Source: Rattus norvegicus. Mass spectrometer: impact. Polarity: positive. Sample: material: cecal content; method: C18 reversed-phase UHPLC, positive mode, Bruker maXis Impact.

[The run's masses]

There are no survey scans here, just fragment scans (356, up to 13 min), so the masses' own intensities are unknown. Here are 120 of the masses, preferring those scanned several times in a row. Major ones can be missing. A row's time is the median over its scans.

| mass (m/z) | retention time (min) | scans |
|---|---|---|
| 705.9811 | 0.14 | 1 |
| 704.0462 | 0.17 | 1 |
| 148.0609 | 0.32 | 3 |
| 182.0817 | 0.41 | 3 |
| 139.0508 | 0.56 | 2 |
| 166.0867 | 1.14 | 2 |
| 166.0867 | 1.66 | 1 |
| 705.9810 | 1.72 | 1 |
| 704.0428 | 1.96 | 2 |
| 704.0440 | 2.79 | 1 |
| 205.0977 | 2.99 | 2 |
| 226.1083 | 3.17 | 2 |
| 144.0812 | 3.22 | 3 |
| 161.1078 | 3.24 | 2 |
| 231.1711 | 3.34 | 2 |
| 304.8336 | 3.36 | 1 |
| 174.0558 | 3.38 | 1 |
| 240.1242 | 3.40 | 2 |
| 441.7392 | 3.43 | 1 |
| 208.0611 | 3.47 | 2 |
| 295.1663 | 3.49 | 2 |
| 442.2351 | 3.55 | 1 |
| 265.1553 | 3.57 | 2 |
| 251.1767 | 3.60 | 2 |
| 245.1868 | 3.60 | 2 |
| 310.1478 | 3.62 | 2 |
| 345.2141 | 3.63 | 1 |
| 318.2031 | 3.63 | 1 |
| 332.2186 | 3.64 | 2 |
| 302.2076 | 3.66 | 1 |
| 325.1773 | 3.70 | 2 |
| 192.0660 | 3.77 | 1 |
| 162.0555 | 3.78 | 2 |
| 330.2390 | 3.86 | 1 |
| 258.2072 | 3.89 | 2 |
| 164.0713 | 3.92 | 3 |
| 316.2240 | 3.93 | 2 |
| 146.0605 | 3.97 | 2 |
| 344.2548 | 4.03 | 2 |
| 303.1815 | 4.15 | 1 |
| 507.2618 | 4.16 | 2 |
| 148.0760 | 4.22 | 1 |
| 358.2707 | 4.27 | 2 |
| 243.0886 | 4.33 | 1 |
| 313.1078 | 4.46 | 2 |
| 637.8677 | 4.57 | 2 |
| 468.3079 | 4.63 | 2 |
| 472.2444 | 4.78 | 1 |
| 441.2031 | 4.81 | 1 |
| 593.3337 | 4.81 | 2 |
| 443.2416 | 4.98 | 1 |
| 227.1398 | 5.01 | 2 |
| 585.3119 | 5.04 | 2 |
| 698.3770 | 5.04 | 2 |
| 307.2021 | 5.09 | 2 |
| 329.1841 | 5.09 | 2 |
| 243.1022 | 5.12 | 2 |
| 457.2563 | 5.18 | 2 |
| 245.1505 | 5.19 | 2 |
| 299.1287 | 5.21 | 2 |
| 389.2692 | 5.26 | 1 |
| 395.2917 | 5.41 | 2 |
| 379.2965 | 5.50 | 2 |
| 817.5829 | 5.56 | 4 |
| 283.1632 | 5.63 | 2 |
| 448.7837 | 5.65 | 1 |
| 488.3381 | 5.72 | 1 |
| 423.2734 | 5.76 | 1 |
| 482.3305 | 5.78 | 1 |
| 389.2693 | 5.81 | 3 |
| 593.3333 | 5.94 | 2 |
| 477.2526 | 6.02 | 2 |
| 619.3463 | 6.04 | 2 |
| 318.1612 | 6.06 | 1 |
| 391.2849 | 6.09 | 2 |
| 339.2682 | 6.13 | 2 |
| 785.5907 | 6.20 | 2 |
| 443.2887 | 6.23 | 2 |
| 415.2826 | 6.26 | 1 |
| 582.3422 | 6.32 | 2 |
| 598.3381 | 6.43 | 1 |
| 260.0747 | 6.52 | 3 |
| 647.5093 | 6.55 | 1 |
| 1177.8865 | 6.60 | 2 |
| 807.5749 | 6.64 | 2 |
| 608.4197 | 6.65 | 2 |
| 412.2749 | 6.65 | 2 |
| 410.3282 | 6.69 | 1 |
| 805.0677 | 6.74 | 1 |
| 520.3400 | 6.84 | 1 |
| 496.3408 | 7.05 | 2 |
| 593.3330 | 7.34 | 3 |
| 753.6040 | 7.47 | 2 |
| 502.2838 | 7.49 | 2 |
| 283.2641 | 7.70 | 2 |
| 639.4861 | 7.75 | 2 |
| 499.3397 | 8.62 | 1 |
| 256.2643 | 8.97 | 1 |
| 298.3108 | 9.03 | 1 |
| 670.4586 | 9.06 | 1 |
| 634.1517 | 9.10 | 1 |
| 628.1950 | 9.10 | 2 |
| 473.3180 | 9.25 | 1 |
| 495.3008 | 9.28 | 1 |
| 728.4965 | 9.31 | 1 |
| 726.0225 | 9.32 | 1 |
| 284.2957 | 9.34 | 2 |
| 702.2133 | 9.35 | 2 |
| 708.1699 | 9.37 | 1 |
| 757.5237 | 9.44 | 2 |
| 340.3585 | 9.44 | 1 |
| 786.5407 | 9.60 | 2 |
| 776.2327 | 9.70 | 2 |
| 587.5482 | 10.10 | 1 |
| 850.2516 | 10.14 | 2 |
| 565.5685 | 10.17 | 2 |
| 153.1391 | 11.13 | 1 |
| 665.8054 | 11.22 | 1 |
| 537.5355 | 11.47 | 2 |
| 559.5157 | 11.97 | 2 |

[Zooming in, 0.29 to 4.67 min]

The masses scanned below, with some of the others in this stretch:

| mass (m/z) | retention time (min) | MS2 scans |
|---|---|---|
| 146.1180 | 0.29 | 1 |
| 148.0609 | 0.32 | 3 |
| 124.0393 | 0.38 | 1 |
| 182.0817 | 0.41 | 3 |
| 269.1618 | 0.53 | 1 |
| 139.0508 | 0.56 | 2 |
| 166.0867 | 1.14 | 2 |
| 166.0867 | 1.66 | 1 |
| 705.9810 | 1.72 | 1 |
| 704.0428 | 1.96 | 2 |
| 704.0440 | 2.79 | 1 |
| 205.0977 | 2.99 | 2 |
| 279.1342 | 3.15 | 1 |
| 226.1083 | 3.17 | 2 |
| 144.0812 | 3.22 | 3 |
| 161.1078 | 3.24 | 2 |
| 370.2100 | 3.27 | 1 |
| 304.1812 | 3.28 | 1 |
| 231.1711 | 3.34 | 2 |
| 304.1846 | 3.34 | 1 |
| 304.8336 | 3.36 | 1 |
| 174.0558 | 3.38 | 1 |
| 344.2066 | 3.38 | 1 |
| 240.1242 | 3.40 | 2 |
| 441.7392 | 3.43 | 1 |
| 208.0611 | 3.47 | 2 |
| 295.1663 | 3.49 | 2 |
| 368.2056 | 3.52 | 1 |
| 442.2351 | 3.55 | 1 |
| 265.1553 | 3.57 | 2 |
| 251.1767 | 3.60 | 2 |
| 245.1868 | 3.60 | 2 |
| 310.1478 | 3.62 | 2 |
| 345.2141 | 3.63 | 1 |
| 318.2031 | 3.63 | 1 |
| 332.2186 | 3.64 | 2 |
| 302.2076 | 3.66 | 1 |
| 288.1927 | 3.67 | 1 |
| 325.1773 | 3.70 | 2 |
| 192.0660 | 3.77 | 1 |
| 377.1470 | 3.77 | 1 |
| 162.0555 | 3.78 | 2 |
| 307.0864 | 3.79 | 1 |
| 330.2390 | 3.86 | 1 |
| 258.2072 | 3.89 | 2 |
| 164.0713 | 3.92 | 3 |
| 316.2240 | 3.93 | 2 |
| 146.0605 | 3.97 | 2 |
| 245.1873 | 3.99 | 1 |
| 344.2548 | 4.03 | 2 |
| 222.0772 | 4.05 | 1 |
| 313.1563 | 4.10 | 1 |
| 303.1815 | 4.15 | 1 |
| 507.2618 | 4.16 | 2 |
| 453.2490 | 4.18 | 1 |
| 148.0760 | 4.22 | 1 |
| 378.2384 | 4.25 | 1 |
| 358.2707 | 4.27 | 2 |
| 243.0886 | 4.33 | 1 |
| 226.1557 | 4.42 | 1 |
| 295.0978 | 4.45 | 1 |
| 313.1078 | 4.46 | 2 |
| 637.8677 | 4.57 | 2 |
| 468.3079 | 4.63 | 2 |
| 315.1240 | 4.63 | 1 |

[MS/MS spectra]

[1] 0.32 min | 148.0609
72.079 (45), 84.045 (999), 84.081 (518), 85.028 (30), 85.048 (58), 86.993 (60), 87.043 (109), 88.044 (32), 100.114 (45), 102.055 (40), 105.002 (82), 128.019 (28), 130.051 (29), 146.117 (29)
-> [M+H]+ of C5H9NO4: glutamic acid, NC(CCC(=O)O)C(=O)O. Estimated probability 0.96. Class: Carboxylic acids and derivatives.
Assigned peaks: 84.045 C4H6NO+
Possible structures for C5H9NO4 [M+H]+ (probability): glutamic acid, NC(CCC(=O)O)C(=O)O 0.96; something else 0.04

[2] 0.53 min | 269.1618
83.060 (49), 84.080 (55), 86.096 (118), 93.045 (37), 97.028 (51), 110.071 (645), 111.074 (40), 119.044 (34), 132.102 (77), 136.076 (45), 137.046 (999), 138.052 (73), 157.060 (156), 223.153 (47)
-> Likely formula C12H20N4O3 ([M+H]+, ion C12H21N4O3+). Estimated probability 0.97. Class: Carboxylic acids and derivatives.
Assigned peaks: 83.060 C4H7N2+; 86.096 C5H12N+; 97.028 C5H5O2+; 110.071 C5H8N3+; 132.102 C6H14NO2+; 136.076 C8H10NO+; 137.046 C5H5N4O+; 157.060 C6H9N2O3+
Possible structures for C12H20N4O3 [M+H]+ (probability): Histidinyl-Isoleucine, CCC(C)C(NC(=O)C(N)Cc1c[nH]cn1)C(=O)O 0.12; Histidinyl-Leucine, CC(C)CC(NC(=O)C(N)Cc1c[nH]cn1)C(=O)O 0.10; something else 0.78

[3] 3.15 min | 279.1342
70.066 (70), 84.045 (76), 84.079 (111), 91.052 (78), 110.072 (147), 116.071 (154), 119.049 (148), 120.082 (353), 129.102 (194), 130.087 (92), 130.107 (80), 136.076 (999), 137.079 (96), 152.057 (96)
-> Likely formula C14H18N2O4 ([M+H]+, ion C14H19N2O4+). Estimated probability 0.95. Class: Carboxylic acids and derivatives.
Assigned peaks: 70.066 C4H8N+; 84.045 C4H6NO+; 116.071 C5H10NO2+; 119.049 C8H7O+; 120.082 C8H10N+; 129.102 C6H13N2O+; 130.087 C6H12NO2+; 136.076 C8H10NO+
Possible structures for C14H18N2O4 [M+H]+ (probability): tyrosyl-proline, NC(Cc1ccc(O)cc1)C(=O)N1CCCC1C(=O)O 0.27; prolyltyrosine, O=C(O)C(Cc1ccc(O)cc1)NC(=O)C1CCCN1 0.05; something else 0.68

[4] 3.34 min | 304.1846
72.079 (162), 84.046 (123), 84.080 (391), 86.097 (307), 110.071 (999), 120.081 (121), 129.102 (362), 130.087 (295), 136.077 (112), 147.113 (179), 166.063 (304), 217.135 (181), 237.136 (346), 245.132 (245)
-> Fragments with one fitting formula: 147.113 C6H15N2O2+, 120.081 C8H10N+, 86.097 C5H12N+, 84.080 C5H10N+. No formula scored well. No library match.

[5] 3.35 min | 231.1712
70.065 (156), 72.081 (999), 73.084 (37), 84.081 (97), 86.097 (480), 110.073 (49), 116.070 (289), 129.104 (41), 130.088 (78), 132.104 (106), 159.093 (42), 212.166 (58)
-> Likely formula C11H22N2O3 ([M+H]+, ion C11H23N2O3+). Estimated probability 0.97. Class: Carboxylic acids and derivatives.
Assigned peaks: 70.065 C4H8N+; 72.081 C4H10N+; 84.081 C5H10N+; 86.097 C5H12N+; 116.070 C5H10NO2+

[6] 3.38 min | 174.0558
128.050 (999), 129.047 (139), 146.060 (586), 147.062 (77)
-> Composition C10H8NO2+; not identified further. Estimated probability 1.00. Class: Indoles and derivatives.
Assigned peaks: 128.050 C9H6N+; 146.060 C9H8NO+

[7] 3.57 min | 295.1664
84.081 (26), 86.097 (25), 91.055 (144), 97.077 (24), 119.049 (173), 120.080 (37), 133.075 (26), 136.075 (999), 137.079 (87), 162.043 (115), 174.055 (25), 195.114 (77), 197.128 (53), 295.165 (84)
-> [M+H]+ of C15H22N2O4: H-Tyr-Leu-OH, CC(C)CC(NC(=O)C(N)Cc1ccc(O)cc1)C(=O)O, or an isomer much like it. Estimated probability 0.91. Class: Carboxylic acids and derivatives.
Assigned peaks: 91.055 C7H7+; 119.049 C8H7O+; 136.075 C8H10NO+; 162.043 C8H6N2O2+•; 197.128 C10H17N2O2+; 295.165 C15H23N2O4+ (precursor)

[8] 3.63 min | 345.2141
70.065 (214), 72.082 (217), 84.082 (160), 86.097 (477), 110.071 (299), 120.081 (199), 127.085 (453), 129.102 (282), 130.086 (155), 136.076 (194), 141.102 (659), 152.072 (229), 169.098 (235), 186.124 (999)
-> Likely formula C15H28N4O5 ([M+H]+, ion C15H29N4O5+). Estimated probability 0.97.
Assigned peaks: 70.065 C4H8N+; 84.082 C5H10N+; 86.097 C5H12N+; 110.071 C5H8N3+; 120.081 C8H10N+; 129.102 C6H13N2O+; 130.086 C6H12NO2+; 136.076 C8H10NO+; 141.102 C7H13N2O+; 169.098 C8H13N2O2+; 186.124 C8H16N3O2+
Possible structures for C15H28N4O5 [M+H]+ (probability): Asn-Val-Leu, CC(C)CC(NC(=O)C(NC(=O)C(N)CC(N)=O)C(C)C)C(=O)O 0.19; Asn-Val-Ile, CCC(C)C(NC(=O)C(NC(=O)C(N)CC(N)=O)C(C)C)C(=O)O 0.05; something else 0.76

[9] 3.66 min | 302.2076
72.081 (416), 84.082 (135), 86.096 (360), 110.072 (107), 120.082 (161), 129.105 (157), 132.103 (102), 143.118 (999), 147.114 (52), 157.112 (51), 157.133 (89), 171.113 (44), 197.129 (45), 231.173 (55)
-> Likely formula C14H27N3O4 ([M+H]+, ion C14H28N3O4+). Estimated probability 0.98.
Assigned peaks: 72.081 C4H10N+; 86.096 C5H12N+; 110.072 C5H8N3+; 120.082 C8H10N+; 143.118 C7H15N2O+; 147.114 C6H15N2O2+; 157.133 C8H17N2O+; 171.113 C8H15N2O2+; 197.129 C10H17N2O2+
Possible structures for C14H27N3O4 [M+H]+ (probability): Ala-Val-Leu, CC(C)CC(NC(=O)C(NC(=O)C(C)N)C(C)C)C(=O)O 0.19; Ala-Val-Ile, CCC(C)C(NC(=O)C(NC(=O)C(C)N)C(C)C)C(=O)O 0.11; something else 0.70

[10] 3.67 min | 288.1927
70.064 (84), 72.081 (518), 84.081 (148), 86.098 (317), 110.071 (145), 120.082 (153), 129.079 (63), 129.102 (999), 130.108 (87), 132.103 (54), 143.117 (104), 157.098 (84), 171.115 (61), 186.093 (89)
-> Likely formula C13H25N3O4 ([M+H]+, ion C13H26N3O4+). Estimated probability 0.95. Class: Carboxylic acids and derivatives.
Assigned peaks: 70.064 C4H8N+; 72.081 C4H10N+; 84.081 C5H10N+; 110.071 C5H8N3+; 129.102 C6H13N2O+; 132.103 C6H14NO2+; 143.117 C7H15N2O+
Possible structures for C13H25N3O4 [M+H]+ (probability): Gly-Val-Leu, CC(C)CC(NC(=O)C(NC(=O)CN)C(C)C)C(=O)O 0.32; Gly-Val-Ile, CCC(C)C(NC(=O)C(NC(=O)CN)C(C)C)C(=O)O 0.07; something else 0.61

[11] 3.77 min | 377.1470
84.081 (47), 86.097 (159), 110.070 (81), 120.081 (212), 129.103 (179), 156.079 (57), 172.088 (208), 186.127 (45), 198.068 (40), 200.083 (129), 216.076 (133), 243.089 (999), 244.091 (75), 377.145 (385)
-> [M+H]+ of C17H20N4O6, probably Riboflavin, Cc1cc2nc3c(=O)[nH]c(=O)nc-3n(CC(O)C(O)C(O)CO)c2cc1C. Estimated probability 0.89. Class: Pteridines and derivatives.
Assigned peaks: 84.081 C5H10N+; 86.097 C5H12N+; 110.070 C5H8N3+; 120.081 C8H10N+; 129.103 C6H13N2O+; 172.088 C12H12O+•; 200.083 C13H12O2+•; 216.076 C11H10N3O2+; 243.089 C12H11N4O2+ from *n1c2nc(=O)[nH]c(=O)c-2nc2cc(C)c(C)cc21; 377.145 C17H21N4O6+ (precursor)
Possible structures for C17H20N4O6 [M+H]+ (probability): Riboflavin, Cc1cc2nc3c(=O)[nH]c(=O)nc-3n(CC(O)C(O)C(O)CO)c2cc1C 0.89; something else 0.11

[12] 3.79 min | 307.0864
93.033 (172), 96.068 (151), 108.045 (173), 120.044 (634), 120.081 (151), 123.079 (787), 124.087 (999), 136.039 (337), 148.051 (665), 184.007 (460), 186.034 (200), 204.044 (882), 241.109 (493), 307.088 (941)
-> [M+H]+ of C13H14N4O3S, probably Cc1cc(C)nc(NS(=O)(=O)c2ccc(NC=O)cc2)n1. Estimated probability 0.72. Class: Benzene and substituted derivatives.
Assigned peaks: 93.033 C6H5O+; 108.045 C6H6NO+; 120.044 C7H6NO+ from *c1ccc(NC=O)cc1; 120.081 C8H10N+; 123.079 C6H9N3+•; 124.087 C6H10N3+ from *Nc1nc(C)cc(C)n1; 136.039 C7H6NO2+; 148.051 C7H6N3O+; 184.007 C7H6NO3S+ from *S(=O)(=O)c1ccc(NC=O)cc1; 204.044 C6H10N3O3S+; 241.109 C13H13N4O+; 307.088 C13H15N4O3S+ (precursor)
Possible structures for C13H14N4O3S [M+H]+ (probability): Cc1cc(C)nc(NS(=O)(=O)c2ccc(NC=O)cc2)n1 0.72; something else 0.28

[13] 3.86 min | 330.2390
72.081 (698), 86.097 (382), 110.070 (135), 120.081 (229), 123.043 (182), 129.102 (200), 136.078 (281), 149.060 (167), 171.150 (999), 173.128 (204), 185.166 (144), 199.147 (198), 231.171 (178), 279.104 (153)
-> Likely formula C16H31N3O4 ([M+H]+, ion C16H32N3O4+). This scan alone may not settle the call. Estimated probability 0.88.
Assigned peaks: 72.081 C4H10N+; 86.097 C5H12N+; 110.070 C5H8N3+; 120.081 C8H10N+; 123.043 C5H5N3O+•; 129.102 C6H13N2O+; 149.060 C9H9O2+; 171.150 C9H19N2O+; 173.128 C8H17N2O2+; 185.166 C10H21N2O+; 231.171 C11H23N2O3+

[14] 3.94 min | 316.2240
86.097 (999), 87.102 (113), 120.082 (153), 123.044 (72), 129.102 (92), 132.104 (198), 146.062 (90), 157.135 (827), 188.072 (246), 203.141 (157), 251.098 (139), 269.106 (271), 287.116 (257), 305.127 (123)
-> Likely formula C15H29N3O4 ([M+H]+, ion C15H30N3O4+). This scan alone may not settle the call. Estimated probability 0.93.
Assigned peaks: 86.097 C5H12N+; 120.082 C8H10N+; 123.044 C7H7O2+; 129.102 C6H13N2O+; 157.135 C8H17N2O+; 203.141 C12H17N3+•
Possible structures for C15H29N3O4 [M+H]+ (probability): Leu-Ala-Leu, CC(C)CC(N)C(=O)NC(C)C(=O)NC(CC(C)C)C(=O)O 0.12; something else 0.88

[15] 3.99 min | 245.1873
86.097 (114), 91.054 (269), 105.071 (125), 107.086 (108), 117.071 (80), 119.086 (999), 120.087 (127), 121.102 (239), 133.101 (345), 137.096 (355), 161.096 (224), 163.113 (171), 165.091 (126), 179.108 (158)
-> Best ion formula, uncertain: C12H25N2O3+. This scan alone may not settle the call. Estimated probability 0.63.
Assigned peaks: 86.097 C5H12N+; 91.054 C7H7+; 107.086 C8H11+; 119.086 C9H11+; 121.102 C9H13+; 133.101 C10H13+; 137.096 C9H13O+

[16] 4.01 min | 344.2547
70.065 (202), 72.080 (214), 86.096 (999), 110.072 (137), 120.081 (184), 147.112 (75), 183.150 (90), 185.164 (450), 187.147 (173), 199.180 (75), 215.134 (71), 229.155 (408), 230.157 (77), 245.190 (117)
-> Likely formula C17H33N3O4 ([M+H]+, ion C17H34N3O4+). Estimated probability 0.97. Class: Polypeptides.
Assigned peaks: 70.065 C4H8N+; 72.080 C4H10N+; 86.096 C5H12N+; 110.072 C5H8N3+; 120.081 C8H10N+; 147.112 C6H15N2O2+; 185.164 C10H21N2O+; 187.147 C14H19+; 199.180 C11H23N2O+; 229.155 C11H21N2O3+; 245.190 C15H23N3+•

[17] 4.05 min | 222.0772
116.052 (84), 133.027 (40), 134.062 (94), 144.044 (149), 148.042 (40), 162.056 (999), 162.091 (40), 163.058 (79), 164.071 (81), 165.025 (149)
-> Likely formula C11H11NO4 ([M+H]+, ion C11H12NO4+). Estimated probability 0.97. Class: Indoles and derivatives.
Assigned peaks: 144.044 C9H6NO+; 162.056 C9H8NO2+; 164.071 C9H10NO2+
Possible structures for C11H11NO4 [M+H]+ (probability): Methyl 5-hydroxyoxindole-3-acetate, COC(=O)CC1C(=O)Nc2ccc(O)cc21 0.11; 3,5-dihydroxy-3-(2-oxopropyl)-1H-indol-2-one, CC(=O)CC1(O)C(=O)Nc2ccc(O)cc21 0.05; something else 0.84

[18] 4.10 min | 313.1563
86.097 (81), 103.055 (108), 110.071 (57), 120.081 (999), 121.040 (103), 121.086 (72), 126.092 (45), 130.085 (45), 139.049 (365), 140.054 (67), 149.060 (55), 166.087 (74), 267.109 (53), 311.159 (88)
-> Likely Phe-Phe, NC(Cc1ccccc1)C(=O)NC(Cc1ccccc1)C(=O)O or a close isomer (C18H20N2O3, [M+H]+). Estimated probability 0.90. Class: Carboxylic acids and derivatives.
Assigned peaks: 86.097 C5H12N+; 103.055 C8H7+; 120.081 C8H10N+; 121.040 C6H5N2O+; 126.092 C7H12NO+; 149.060 C9H9O2+; 166.087 C9H12NO2+

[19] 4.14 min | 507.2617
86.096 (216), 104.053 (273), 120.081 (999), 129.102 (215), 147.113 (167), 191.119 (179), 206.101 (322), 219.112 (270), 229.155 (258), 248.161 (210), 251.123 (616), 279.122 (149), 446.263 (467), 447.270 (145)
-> Fragments with one fitting formula: 120.081 C8H10N+, 86.096 C5H12N+. No formula scored well. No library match.

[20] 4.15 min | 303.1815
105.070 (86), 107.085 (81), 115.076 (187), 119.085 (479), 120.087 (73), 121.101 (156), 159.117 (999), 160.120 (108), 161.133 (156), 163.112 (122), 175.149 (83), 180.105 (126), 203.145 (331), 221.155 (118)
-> Likely formula C15H26O6 ([M+H]+, ion C15H27O6+). Estimated probability 0.70.
Assigned peaks: 105.070 C8H9+; 107.085 C8H11+; 115.076 C6H11O2+; 119.085 C9H11+; 121.101 C9H13+; 159.117 C12H15+; 161.133 C12H17+; 163.112 C11H15O+; 175.149 C13H19+; 221.155 C14H21O2+

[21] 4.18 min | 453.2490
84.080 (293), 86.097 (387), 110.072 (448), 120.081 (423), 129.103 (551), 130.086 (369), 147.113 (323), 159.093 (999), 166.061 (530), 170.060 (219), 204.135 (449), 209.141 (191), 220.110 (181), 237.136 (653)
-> Fragments with one fitting formula: 147.113 C6H15N2O2+, 129.103 C6H13N2O+, 120.081 C8H10N+, 86.097 C5H12N+, 84.080 C5H10N+. No formula scored well. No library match.

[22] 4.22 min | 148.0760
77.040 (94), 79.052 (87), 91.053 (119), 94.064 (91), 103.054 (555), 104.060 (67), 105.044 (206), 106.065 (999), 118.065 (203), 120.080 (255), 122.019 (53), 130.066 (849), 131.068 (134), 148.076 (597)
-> [M+H]+ of C9H9NO, probably O=C1CCc2ccccc2N1. Estimated probability 0.73.
Assigned peaks: 103.054 C8H7+; 106.065 C7H8N+; 118.065 C8H8N+; 120.080 C8H10N+; 130.066 C9H8N+; 148.076 C9H10NO+ (precursor)
Possible structures for C9H9NO [M+H]+ (probability): O=C1CCc2ccccc2N1 0.73; 1,4-dihydroquinolin-3-ol, OC1=CNc2ccccc2C1 0.05; something else 0.22

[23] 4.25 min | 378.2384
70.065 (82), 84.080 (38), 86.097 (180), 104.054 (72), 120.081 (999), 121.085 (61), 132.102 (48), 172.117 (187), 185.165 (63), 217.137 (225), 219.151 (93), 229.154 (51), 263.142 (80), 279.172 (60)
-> Likely formula C20H31N3O4 ([M+H]+, ion C20H32N3O4+). Estimated probability 0.83. Class: Polypeptides. This scan alone may not settle the call.
Assigned peaks: 70.065 C4H8N+; 86.097 C5H12N+; 120.081 C8H10N+; 132.102 C6H14NO2+; 185.165 C10H21N2O+; 229.154 C11H21N2O3+
Possible structures for C20H31N3O4 [M+H]+ (probability): Val-Leu-Phe, CC(C)CC(NC(=O)C(N)C(C)C)C(=O)NC(Cc1ccccc1)C(=O)O 0.15; Val-Ile-Phe, CCC(C)C(NC(=O)C(N)C(C)C)C(=O)NC(Cc1ccccc1)C(=O)O 0.06; something else 0.79

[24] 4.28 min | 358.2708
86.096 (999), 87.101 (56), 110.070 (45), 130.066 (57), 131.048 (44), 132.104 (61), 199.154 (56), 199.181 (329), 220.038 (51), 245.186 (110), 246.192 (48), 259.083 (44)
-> Likely formula C18H35N3O4 ([M+H]+, ion C18H36N3O4+). Estimated probability 0.95.
Assigned peaks: 86.096 C5H12N+; 130.066 C9H8N+; 199.181 C11H23N2O+; 245.186 C12H25N2O3+
Possible structures for C18H35N3O4 [M+H]+ (probability): Leu-leu-leu, CC(C)CC(N)C(=O)NC(CC(C)C)C(=O)NC(CC(C)C)C(=O)O 0.15; Ile-Ile-Ile, CCC(C)C(N)C(=O)NC(C(=O)NC(C(=O)O)C(C)CC)C(C)CC 0.04; something else 0.81

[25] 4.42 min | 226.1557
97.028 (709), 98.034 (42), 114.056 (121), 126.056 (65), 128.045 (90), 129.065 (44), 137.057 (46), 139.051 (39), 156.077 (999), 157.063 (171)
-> Ranked ion formulas (unconfirmed): C11H20N3O2+, score 0.76. Under C11H20N3O2+: assigned ions: 156.077 C6H10N3O2+, 128.045 C4H6N3O2+, 97.028 C5H5O2+. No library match.

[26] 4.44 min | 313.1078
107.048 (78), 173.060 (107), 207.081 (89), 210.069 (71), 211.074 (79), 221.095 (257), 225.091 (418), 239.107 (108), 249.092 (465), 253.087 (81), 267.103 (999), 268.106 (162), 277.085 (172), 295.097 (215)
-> Likely formula C18H16O5 ([M+H]+, ion C18H17O5+). Estimated probability 0.89.
Assigned peaks: 173.060 C11H9O2+; 207.081 C15H11O+; 221.095 C16H13O+; 225.091 C15H13O2+; 239.107 C16H15O2+; 249.092 C17H13O2+; 253.087 C16H13O3+; 267.103 C17H15O3+; 277.085 C18H13O3+; 295.097 C18H15O4+

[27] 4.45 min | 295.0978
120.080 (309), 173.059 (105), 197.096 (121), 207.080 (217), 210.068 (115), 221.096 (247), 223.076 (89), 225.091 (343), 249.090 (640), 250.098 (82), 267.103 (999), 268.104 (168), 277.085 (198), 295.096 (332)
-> Comes out with scan 26, and together they fit one molecule, C18H16O5, as [M+H]+ there and [M+H-H2O]+ here. From this scan alone: Mass differences fit CO to 267.103, C2H2O3 to 221.096. No formula scored well. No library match.

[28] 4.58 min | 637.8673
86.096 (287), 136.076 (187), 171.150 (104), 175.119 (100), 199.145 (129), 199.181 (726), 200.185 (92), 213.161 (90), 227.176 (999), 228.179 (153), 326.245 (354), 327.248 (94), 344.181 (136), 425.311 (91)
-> Fragments with one fitting formula: 171.150 C9H19N2O+, 136.076 C8H10NO+, 86.096 C5H12N+. No formula scored well. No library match.

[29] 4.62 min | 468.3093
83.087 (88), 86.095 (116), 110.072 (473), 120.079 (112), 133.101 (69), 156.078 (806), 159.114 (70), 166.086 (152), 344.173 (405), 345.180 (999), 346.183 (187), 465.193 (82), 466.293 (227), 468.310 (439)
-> Best ion formula, uncertain: C24H42N3O6+. This scan alone may not settle the call.

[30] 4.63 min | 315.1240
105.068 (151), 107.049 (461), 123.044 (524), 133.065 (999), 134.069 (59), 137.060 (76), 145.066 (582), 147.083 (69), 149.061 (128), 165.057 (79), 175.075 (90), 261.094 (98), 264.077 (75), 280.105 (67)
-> Likely formula C18H18O5 ([M+H]+, ion C18H19O5+). Estimated probability 0.95. Class: Furanoid lignans.
Assigned peaks: 107.049 C7H7O+; 123.044 C7H7O2+; 133.065 C9H9O+; 137.060 C8H9O2+; 145.066 C10H9O+; 175.075 C11H11O2+
Possible structures for C18H18O5 [M+H]+ (probability): 5-Hydroxyenterolactone, O=C1OCC(Cc2cccc(O)c2)C1Cc1cc(O)cc(O)c1 0.26; 4'-Hydroxyenterolactone, O=C1OCC(Cc2ccc(O)c(O)c2)C1Cc1cccc(O)c1 0.10; 4-Hydroxyenterolactone, O=C1OCC(Cc2cccc(O)c2)C1Cc1ccc(O)c(O)c1 0.08; 6'-Hydroxyenterolactone, O=C1OCC(Cc2cc(O)ccc2O)C1Cc1cccc(O)c1 0.04; 6-Hydroxyenterolactone, O=C1OCC(Cc2cccc(O)c2)C1Cc1cc(O)ccc1O 0.04; something else 0.48

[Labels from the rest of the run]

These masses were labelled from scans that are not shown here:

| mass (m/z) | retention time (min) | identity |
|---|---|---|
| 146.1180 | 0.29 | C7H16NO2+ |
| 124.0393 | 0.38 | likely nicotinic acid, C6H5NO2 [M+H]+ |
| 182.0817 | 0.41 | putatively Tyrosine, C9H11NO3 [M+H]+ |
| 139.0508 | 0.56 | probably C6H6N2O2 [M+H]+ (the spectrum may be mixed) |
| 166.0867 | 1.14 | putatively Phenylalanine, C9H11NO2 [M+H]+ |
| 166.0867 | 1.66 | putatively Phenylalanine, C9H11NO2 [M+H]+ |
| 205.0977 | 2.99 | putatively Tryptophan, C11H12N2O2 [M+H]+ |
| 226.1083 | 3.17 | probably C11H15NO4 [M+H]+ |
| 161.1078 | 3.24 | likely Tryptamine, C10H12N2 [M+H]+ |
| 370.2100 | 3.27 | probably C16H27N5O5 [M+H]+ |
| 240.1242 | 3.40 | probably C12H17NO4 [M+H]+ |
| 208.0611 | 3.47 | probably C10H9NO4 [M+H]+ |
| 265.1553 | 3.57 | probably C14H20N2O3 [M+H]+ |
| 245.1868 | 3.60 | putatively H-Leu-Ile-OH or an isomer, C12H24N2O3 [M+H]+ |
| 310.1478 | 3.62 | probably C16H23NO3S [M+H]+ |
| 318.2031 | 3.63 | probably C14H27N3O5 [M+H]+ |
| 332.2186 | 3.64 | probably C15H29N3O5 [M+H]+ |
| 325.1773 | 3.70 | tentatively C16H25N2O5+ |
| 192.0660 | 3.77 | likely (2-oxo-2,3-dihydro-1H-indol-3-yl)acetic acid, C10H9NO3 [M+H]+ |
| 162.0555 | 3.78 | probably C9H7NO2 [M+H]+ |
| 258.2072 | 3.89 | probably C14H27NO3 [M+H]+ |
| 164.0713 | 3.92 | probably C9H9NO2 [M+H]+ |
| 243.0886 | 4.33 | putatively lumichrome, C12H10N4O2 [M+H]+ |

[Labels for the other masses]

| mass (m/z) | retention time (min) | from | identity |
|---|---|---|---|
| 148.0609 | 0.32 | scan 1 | glutamic acid, C5H9NO4 [M+H]+ |
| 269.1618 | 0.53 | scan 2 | probably C12H20N4O3 [M+H]+ |
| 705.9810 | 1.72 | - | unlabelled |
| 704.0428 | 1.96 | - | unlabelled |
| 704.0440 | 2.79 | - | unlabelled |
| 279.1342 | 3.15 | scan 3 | probably C14H18N2O4 [M+H]+ |
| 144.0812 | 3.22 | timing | probably [M+H-NH3]+ of the molecule that gives 161.1078 (likely Tryptamine) |
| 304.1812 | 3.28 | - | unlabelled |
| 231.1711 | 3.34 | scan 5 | probably C11H22N2O3 [M+H]+ |
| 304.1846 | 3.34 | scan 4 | unlabelled |
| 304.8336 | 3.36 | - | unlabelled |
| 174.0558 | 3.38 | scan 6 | C10H8NO2+ |
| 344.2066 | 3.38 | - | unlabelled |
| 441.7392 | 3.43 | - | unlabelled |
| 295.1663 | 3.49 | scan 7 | H-Tyr-Leu-OH or an isomer, C15H22N2O4 [M+H]+ |
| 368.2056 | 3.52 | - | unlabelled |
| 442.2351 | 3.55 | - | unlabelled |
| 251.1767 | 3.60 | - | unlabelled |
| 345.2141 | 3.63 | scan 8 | probably C15H28N4O5 [M+H]+ |
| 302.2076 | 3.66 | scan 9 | probably C14H27N3O4 [M+H]+ |
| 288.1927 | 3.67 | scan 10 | probably C13H25N3O4 [M+H]+ |
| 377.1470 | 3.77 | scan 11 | likely Riboflavin, C17H20N4O6 [M+H]+ |
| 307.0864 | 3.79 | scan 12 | likely Cc1cc(C)nc(NS(=O)(=O)c2ccc(NC=O)cc2)n1, C13H14N4O3S [M+H]+ |
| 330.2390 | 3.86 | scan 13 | probably C16H31N3O4 [M+H]+ |
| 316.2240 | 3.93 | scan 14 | probably C15H29N3O4 [M+H]+ |
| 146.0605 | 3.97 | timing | probably [M+H-H2O]+ of the molecule that gives 164.0713 (C9H9NO2) |
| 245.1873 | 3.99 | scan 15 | tentatively C12H25N2O3+ |
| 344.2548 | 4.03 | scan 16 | probably C17H33N3O4 [M+H]+ |
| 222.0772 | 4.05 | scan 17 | probably C11H11NO4 [M+H]+ |
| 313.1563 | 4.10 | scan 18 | likely Phe-Phe or an isomer, C18H20N2O3 [M+H]+ |
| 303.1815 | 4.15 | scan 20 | probably C15H26O6 [M+H]+ |
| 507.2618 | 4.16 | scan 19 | unlabelled |
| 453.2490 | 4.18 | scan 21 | unlabelled |
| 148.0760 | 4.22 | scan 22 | likely O=C1CCc2ccccc2N1, C9H9NO [M+H]+ |
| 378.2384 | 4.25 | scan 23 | probably C20H31N3O4 [M+H]+ |
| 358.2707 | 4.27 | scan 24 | probably C18H35N3O4 [M+H]+ |
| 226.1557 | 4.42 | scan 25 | unlabelled |
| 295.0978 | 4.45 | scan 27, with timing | probably [M+H-H2O]+ of the molecule that gives 313.1078 (C18H16O5) |
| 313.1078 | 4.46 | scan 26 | probably C18H16O5 [M+H]+ |
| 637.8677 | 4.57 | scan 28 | unlabelled |
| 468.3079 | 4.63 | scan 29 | tentatively C24H42N3O6+ |
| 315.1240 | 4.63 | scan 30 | probably C18H18O5 [M+H]+ |

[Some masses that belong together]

- At 3.24 min, 2 masses probably come from one molecule, likely Tryptamine (C10H12N2): 161.1078 [M+H]+ and 144.0812 [M+H-NH3]+.
- At 3.92 min, 2 masses probably come from one molecule, C9H9NO2: 164.0713 [M+H]+ and 146.0605 [M+H-H2O]+.
- At 4.46 min, 2 masses probably come from one molecule, C18H16O5: 313.1078 [M+H]+ and 295.0978 [M+H-H2O]+.